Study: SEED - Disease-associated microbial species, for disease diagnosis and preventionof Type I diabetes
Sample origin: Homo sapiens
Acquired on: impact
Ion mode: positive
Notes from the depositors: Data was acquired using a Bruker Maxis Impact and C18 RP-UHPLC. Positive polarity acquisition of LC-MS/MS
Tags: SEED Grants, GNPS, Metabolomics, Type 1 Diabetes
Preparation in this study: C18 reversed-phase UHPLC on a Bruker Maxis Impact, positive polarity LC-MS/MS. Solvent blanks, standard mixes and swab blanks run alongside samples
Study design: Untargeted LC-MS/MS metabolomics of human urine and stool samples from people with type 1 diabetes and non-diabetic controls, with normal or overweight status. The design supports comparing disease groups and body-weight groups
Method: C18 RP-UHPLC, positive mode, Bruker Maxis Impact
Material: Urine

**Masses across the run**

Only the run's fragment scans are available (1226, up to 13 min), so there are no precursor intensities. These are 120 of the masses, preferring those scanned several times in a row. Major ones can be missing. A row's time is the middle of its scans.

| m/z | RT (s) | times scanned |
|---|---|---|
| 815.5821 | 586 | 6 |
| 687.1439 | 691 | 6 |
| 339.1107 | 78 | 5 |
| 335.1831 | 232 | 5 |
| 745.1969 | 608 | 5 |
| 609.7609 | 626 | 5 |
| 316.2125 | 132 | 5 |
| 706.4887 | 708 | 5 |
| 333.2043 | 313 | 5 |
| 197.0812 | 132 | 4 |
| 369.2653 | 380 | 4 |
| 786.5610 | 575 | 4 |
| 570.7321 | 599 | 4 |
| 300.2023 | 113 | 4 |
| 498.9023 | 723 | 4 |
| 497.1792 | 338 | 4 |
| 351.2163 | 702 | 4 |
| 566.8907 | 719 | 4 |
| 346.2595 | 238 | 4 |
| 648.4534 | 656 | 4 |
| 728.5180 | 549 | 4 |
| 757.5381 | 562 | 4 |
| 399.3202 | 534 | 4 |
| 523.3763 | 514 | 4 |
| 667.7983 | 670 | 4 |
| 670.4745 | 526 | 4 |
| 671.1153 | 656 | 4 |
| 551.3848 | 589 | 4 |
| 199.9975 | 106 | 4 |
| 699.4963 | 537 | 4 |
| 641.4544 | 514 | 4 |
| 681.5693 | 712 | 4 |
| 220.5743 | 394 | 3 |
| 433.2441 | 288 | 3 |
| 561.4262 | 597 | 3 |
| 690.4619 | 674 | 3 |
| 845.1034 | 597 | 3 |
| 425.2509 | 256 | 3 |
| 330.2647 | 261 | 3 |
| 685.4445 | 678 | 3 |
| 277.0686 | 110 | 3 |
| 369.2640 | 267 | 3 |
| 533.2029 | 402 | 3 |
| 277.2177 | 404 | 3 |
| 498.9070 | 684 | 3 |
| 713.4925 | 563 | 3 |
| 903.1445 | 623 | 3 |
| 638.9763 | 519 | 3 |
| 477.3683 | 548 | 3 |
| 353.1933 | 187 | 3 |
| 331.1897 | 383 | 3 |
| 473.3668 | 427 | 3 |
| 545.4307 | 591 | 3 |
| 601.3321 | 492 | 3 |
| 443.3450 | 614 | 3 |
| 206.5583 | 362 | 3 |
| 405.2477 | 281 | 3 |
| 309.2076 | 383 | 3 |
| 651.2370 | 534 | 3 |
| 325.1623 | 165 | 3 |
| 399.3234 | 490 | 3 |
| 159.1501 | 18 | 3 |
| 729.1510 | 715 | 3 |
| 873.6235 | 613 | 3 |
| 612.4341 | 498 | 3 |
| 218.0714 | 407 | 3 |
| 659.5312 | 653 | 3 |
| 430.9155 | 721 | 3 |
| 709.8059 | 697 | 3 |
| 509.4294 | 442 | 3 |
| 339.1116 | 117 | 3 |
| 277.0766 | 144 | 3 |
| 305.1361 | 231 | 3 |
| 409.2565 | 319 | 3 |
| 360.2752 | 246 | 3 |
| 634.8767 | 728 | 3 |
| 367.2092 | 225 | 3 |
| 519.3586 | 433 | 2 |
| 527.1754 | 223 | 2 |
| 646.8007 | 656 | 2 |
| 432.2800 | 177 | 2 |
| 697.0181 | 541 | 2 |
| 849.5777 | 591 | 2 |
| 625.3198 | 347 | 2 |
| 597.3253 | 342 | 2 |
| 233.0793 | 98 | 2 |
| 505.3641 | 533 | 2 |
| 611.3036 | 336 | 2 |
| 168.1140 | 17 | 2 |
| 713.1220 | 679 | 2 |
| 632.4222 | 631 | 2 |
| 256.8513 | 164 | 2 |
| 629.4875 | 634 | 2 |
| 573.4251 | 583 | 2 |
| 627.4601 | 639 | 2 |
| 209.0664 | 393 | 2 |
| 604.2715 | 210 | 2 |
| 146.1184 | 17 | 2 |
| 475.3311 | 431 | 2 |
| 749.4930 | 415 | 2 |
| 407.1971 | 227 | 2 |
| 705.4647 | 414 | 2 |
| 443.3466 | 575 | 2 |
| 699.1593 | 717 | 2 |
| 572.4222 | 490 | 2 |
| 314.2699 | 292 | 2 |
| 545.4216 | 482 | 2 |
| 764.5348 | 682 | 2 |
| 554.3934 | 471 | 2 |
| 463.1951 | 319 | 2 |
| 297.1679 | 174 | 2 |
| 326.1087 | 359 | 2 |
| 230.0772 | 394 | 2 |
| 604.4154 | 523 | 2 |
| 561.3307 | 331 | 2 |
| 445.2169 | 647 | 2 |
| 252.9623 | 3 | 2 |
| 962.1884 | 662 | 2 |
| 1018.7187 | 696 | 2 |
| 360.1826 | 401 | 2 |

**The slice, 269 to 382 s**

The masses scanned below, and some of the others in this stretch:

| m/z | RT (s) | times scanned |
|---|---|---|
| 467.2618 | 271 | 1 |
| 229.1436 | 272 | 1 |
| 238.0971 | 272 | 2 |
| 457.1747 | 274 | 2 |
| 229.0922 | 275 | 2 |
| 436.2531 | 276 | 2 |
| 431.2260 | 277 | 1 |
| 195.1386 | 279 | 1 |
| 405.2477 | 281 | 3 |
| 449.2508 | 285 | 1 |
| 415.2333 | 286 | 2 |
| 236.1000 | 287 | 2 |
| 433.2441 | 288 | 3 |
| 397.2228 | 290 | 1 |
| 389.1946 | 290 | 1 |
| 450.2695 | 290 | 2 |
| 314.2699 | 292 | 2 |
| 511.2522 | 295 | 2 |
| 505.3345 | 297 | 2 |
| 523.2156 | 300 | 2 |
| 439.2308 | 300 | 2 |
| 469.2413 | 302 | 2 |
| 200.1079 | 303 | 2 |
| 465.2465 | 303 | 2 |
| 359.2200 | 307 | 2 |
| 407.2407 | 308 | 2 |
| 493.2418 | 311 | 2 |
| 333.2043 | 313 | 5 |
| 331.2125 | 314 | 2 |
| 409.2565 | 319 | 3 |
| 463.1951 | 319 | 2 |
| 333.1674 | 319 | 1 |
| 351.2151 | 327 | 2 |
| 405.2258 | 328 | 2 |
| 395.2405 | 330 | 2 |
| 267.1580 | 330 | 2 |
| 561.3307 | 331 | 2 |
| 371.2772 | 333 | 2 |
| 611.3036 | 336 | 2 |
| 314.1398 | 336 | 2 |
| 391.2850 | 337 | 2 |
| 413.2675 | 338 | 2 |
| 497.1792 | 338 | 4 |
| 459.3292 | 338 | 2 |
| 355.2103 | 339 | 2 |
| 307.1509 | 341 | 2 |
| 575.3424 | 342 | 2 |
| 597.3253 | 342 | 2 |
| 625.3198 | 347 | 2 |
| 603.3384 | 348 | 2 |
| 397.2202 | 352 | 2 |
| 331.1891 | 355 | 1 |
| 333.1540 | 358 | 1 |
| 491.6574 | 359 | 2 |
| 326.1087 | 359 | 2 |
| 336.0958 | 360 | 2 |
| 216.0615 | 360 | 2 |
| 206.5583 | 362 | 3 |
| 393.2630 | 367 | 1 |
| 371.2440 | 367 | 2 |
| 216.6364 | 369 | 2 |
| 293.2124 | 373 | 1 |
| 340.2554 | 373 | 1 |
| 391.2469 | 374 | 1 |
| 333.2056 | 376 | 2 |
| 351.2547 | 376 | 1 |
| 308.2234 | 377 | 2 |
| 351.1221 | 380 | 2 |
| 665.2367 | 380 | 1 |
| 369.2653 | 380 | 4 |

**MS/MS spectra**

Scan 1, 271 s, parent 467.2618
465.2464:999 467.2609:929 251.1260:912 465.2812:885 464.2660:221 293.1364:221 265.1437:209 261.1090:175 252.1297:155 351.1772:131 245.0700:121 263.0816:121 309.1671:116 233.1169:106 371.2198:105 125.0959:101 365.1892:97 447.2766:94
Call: C23H40NaO8+; most likely C23H40O8 as [M+Na]+. No structure assigned.

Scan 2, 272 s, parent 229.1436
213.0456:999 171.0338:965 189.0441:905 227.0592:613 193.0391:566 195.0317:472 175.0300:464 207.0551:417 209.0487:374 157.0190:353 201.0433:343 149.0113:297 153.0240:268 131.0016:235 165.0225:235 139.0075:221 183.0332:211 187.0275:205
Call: Ion formula probably C12H21O4+. The call may need more than this one scan. Some main peaks are unassigned, so the spectrum may be mixed.

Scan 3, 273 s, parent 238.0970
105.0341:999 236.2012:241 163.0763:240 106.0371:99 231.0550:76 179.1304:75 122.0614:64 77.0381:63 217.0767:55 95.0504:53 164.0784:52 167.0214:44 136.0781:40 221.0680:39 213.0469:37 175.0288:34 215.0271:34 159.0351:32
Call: Ion formula probably C14H12N3O+. This scan alone may not settle the call. Confidence 0.84.
Assigned peaks: 122.0614: C7H8NO+; 105.0341: C7H5O+; 95.0504: C6H7O+; 77.0381: C6H5+
Chance of each structure for C14H11N3O [M+H]+: 19% (2-amino-3H-benzimidazol-5-yl)-phenylmethanone, Nc1nc2ccc(C(=O)c3ccccc3)cc2[nH]1; 81% something else

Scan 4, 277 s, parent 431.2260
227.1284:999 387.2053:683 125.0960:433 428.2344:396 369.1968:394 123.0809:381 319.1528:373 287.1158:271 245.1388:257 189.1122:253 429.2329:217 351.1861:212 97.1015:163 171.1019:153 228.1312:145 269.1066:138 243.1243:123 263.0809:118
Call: Ion formula probably C21H35O9+.
Assigned peaks: 387.2053: C19H31O8+ (C2H4O lost); 319.1528: C18H23O5+; 287.1158: C13H19O7+; 245.1388: C12H21O5+; 243.1243: C12H19O5+; 227.1284: C12H19O4+; 189.1122: C9H17O4+; 171.1019: C9H15O3+; 125.0960: C8H13O+; 123.0809: C8H11O+; 97.1015: C7H13+

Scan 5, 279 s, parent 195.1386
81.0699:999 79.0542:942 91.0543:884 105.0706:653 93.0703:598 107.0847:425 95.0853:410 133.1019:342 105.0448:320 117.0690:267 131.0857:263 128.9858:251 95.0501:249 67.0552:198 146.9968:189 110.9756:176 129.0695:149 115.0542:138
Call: Ion formula C12H19O2+; adduct and structure open. Confidence 1.00.
Assigned peaks: 133.1019: C10H13+ (C2H6O2 lost); 131.0857: C10H11+; 129.0695: C10H9+; 117.0690: C9H9+; 115.0542: C9H7+; 107.0847: C8H11+ (C4H8O2 lost); 105.0706: C8H9+ (C4H10O2 lost); 95.0853: C7H11+; 95.0501: C6H7O+; 93.0703: C7H9+; 91.0543: C7H7+; 81.0699: C6H9+; 79.0542: C6H7+; 67.0552: C5H7+

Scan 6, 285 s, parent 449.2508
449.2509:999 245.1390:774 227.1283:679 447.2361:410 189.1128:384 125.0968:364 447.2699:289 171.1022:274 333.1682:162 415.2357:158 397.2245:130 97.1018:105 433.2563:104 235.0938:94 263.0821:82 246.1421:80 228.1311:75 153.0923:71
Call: Small ions: 97.1018 C7H13+.

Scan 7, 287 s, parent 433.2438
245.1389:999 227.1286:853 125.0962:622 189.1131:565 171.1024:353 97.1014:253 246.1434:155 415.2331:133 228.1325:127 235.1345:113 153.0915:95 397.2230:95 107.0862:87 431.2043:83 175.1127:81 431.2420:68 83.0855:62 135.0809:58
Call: Ion formula probably C21H37O9+.
Assigned peaks: 415.2331: C21H35O8+ (H2O lost); 397.2230: C21H33O7+ (2 H2O lost); 245.1389: C12H21O5+; 235.1345: C14H19O3+; 227.1286: C12H19O4+; 189.1131: C9H17O4+; 175.1127: C12H15O+; 171.1024: C9H15O3+; 153.0915: C9H13O2+; 135.0809: C9H11O+; 125.0962: C8H13O+; 107.0862: C8H11+; 97.1014: C7H13+; 83.0855: C6H11+

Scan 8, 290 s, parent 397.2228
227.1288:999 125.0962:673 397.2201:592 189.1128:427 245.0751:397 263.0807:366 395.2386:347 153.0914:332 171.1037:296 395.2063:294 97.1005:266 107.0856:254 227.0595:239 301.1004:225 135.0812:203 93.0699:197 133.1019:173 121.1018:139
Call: Ion formula probably C21H33O7+. May be an in-source fragment. Confidence 0.78.
Assigned peaks: 397.2201: C21H33O7+ precursor; 227.1288: C12H19O4+; 189.1128: C9H17O4+; 171.1037: C9H15O3+; 153.0914: C9H13O2+; 135.0812: C9H11O+; 133.1019: C10H13+; 125.0962: C8H13O+; 121.1018: C9H13+; 107.0856: C8H11+; 97.1005: C7H13+; 93.0699: C7H9+

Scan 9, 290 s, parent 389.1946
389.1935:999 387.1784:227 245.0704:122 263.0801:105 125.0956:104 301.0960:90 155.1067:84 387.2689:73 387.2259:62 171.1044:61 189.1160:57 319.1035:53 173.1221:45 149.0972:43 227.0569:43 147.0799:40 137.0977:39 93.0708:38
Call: Small ions: 93.0708 C7H9+.

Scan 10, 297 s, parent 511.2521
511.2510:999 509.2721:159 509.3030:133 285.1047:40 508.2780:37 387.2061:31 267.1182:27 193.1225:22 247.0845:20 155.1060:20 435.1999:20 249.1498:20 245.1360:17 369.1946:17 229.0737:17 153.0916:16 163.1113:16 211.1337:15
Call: No confident match or formula.

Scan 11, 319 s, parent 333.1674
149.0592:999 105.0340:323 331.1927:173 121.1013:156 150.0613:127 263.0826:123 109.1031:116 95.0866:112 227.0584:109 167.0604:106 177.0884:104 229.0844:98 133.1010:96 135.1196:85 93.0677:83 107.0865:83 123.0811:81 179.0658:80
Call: Small ions: 109.1031 C8H13+, 107.0865 C8H11+, 95.0866 C7H11+.

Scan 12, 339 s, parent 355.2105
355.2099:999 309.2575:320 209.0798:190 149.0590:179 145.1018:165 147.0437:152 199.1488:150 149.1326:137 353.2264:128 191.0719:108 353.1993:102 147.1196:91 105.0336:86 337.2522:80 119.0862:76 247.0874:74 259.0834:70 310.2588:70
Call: No annotation.

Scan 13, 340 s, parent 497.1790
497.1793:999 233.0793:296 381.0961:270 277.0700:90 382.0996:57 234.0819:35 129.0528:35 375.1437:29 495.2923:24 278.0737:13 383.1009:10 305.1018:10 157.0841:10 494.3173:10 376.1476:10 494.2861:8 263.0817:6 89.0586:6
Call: C25H30NaO9+; most likely C25H30O9 as [M+Na]+. No structure assigned. Confidence 0.90. Class: Benzene and substituted derivatives.
Assigned peaks: 497.1793: C25H30NaO9+ precursor; 381.0961: C19H18NaO7+; 129.0528: C4H10NaO3+

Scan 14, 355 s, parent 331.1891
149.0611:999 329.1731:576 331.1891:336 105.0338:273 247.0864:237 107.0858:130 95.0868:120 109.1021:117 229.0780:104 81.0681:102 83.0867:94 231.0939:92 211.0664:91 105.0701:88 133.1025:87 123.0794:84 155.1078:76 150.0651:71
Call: Ion formula probably C20H27O4+. Confidence 0.53.
Assigned peaks: 331.1891: C20H27O4+ precursor; 155.1078: C9H15O2+; 149.0611: C9H9O2+; 133.1025: C10H13+; 123.0794: C8H11O+; 109.1021: C8H13+; 107.0858: C8H11+; 105.0701: C8H9+; 105.0338: C7H5O+; 95.0868: C7H11+; 83.0867: C6H11+; 81.0681: C6H9+

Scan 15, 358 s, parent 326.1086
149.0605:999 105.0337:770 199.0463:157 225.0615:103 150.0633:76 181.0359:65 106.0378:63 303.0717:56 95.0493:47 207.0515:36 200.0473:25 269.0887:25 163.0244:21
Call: Unassigned.

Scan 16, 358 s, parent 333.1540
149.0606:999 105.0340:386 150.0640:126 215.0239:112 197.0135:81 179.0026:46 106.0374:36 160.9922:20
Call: Ion formula probably C18H22NO5+. What was isolated is the M+1 isotope of that ion. Confidence 0.55.

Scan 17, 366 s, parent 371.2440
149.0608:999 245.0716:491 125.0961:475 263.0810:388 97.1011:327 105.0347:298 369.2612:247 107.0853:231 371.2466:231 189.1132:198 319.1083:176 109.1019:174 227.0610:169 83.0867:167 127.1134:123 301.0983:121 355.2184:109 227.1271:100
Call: Small ions: 109.1019 C8H13+, 97.1011 C7H13+, 83.0867 C6H11+.

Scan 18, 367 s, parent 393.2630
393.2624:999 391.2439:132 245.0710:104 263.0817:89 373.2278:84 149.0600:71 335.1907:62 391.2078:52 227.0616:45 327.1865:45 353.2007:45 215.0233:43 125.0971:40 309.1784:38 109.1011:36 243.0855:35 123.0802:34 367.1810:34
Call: Not annotated.

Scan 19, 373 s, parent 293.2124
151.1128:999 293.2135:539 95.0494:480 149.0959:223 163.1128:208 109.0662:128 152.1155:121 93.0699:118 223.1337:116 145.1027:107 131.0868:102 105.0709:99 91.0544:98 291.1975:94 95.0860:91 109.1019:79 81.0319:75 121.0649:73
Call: Ion formula C18H29O3+; adduct and structure open. Confidence 1.00.
Assigned peaks: 293.2135: C18H29O3+ precursor; 223.1337: C13H19O3+ (C5H10 lost); 163.1128: C11H15O+; 151.1128: C10H15O+; 149.0959: C10H13O+; 145.1027: C11H13+; 131.0868: C10H11+; 121.0649: C8H9O+; 109.1019: C8H13+; 109.0662: C7H9O+; 105.0709: C8H9+; 95.0860: C7H11+; 95.0494: C6H7O+; 93.0699: C7H9+; 91.0544: C7H7+; 81.0319: C5H5O+

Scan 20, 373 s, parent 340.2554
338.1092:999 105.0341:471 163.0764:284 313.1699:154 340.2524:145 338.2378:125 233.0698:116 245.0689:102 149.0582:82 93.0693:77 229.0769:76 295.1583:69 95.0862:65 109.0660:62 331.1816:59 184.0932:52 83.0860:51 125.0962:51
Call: Small ions: 95.0862 C7H11+, 83.0860 C6H11+.

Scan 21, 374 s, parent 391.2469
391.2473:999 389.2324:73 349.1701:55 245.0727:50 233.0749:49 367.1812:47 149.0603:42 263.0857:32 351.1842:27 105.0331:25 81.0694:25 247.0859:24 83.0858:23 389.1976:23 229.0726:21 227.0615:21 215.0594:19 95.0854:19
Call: Ion formula probably C21H36NaO5+. This ion alone may not settle the call.

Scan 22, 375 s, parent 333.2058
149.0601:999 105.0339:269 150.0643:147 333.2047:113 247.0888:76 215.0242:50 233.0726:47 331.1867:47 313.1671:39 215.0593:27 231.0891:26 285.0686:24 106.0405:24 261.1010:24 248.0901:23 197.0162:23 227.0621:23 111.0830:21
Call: Ion formula probably C20H29O4+. This scan alone may not settle the call. Confidence 0.69.
Assigned peaks: 333.2047: C20H29O4+ precursor; 149.0601: C9H9O2+; 105.0339: C7H5O+

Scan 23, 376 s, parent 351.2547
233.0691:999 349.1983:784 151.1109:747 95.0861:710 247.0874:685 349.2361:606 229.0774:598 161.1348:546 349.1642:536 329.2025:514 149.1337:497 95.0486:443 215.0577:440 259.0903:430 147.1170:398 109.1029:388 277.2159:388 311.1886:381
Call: Ion formula probably C21H35O4+.

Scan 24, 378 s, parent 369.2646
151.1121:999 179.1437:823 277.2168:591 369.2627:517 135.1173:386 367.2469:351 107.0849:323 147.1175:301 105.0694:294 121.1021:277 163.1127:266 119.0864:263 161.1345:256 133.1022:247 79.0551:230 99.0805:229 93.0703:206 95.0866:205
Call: A weak lead: MG 18:3;O, C21H36O5, [M+H]+. This scan alone may not settle the call. Confidence 0.67.
Assigned peaks: 369.2627: C21H37O5+ precursor; 277.2168: C18H29O2+ (C3H8O3 lost); 179.1437: C12H19O+; 163.1127: C11H15O+; 161.1345: C12H17+; 151.1121: C10H15O+; 147.1175: C11H15+; 135.1173: C10H15+; 133.1022: C10H13+; 121.1021: C9H13+; 119.0864: C9H11+; 107.0849: C8H11+; 105.0694: C8H9+; 99.0805: C6H11O+; 95.0866: C7H11+; 93.0703: C7H9+; 79.0551: C6H7+

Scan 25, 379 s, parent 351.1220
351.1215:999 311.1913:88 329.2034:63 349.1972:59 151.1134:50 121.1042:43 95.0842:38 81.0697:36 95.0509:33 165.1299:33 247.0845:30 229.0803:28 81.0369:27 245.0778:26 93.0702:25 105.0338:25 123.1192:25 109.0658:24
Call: Ion formula C19H20NaO5+; adduct and structure open. This ion alone may not settle the call.

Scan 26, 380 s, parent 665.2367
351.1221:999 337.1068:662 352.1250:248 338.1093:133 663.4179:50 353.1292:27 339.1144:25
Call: Ranked ion formulas (unconfirmed): C32H42O13P+ 0.09.

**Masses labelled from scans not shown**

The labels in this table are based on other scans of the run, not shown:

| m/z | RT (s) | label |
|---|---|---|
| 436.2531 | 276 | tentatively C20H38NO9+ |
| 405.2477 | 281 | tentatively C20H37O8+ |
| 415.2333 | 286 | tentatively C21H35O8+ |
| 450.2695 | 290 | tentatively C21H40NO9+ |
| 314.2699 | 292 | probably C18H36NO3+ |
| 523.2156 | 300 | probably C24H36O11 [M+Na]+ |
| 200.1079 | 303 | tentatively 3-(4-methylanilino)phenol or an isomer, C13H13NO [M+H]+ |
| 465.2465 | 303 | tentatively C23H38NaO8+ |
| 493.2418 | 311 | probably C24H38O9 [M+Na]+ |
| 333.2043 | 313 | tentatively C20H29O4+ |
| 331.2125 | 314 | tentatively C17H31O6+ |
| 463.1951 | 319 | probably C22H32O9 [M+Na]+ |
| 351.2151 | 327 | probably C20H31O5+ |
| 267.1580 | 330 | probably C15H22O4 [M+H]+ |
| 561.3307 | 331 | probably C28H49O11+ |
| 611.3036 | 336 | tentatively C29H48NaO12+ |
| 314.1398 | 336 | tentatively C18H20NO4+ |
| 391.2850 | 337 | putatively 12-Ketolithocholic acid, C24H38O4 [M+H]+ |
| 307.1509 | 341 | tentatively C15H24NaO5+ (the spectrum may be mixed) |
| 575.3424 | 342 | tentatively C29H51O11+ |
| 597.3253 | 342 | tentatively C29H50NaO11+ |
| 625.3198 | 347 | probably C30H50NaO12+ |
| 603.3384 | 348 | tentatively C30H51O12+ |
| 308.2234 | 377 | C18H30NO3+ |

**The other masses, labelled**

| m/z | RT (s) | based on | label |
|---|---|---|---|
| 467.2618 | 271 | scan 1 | probably C23H40O8 [M+Na]+ |
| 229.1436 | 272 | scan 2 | tentatively C12H21O4+ (the spectrum may be mixed) |
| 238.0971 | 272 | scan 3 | tentatively C14H12N3O+ |
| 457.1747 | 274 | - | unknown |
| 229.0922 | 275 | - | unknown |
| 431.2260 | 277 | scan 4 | tentatively C21H35O9+ |
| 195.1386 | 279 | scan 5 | C12H19O2+ |
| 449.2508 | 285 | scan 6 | unknown |
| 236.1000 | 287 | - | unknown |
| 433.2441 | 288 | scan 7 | tentatively C21H37O9+ |
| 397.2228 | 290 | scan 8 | tentatively C21H33O7+ |
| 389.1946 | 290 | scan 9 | unknown |
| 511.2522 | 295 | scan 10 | unknown |
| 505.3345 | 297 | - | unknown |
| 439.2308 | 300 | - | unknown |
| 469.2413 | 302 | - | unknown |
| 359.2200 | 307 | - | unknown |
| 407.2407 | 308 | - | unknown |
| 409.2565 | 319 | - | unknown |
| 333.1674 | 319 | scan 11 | unknown |
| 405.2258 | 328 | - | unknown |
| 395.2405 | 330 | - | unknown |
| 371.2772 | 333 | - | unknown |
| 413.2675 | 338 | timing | probably [M+Na]+ of the molecule that gives 391.2850 (putatively 12-Ketolithocholic acid) |
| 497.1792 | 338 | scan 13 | probably C25H30O9 [M+Na]+ |
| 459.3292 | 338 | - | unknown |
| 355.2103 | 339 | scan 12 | unknown |
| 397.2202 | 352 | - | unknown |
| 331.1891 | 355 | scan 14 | tentatively C20H27O4+ |
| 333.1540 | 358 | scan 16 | perhaps an isotope peak of C18H22NO5+ |
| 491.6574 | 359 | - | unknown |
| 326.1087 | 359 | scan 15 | unknown |
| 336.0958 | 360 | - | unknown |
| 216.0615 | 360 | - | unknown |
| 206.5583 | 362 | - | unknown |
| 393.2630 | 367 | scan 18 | unknown |
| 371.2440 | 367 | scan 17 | unknown |
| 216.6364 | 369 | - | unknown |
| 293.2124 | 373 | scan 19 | C18H29O3+ |
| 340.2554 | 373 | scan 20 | unknown |
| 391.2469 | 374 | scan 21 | tentatively C21H36NaO5+ |
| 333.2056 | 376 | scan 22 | tentatively C20H29O4+ |
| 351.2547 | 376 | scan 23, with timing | probably [M+H-H2O]+ of the molecule that gives 369.2653 (tentatively MG 18:3;O) |
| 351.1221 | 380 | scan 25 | probably C19H20NaO5+ |
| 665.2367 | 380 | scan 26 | unknown |
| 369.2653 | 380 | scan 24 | tentatively MG 18:3;O, C21H36O5 [M+H]+ |

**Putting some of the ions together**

- At 337 s, 2 masses probably come from one molecule, putatively 12-Ketolithocholic acid (C24H38O4): 391.2850 [M+H]+ and 413.2675 [M+Na]+.
- At 380 s, 2 masses probably come from one molecule, tentatively MG 18:3;O (C21H36O5): 369.2653 [M+H]+ and 351.2547 [M+H-H2O]+.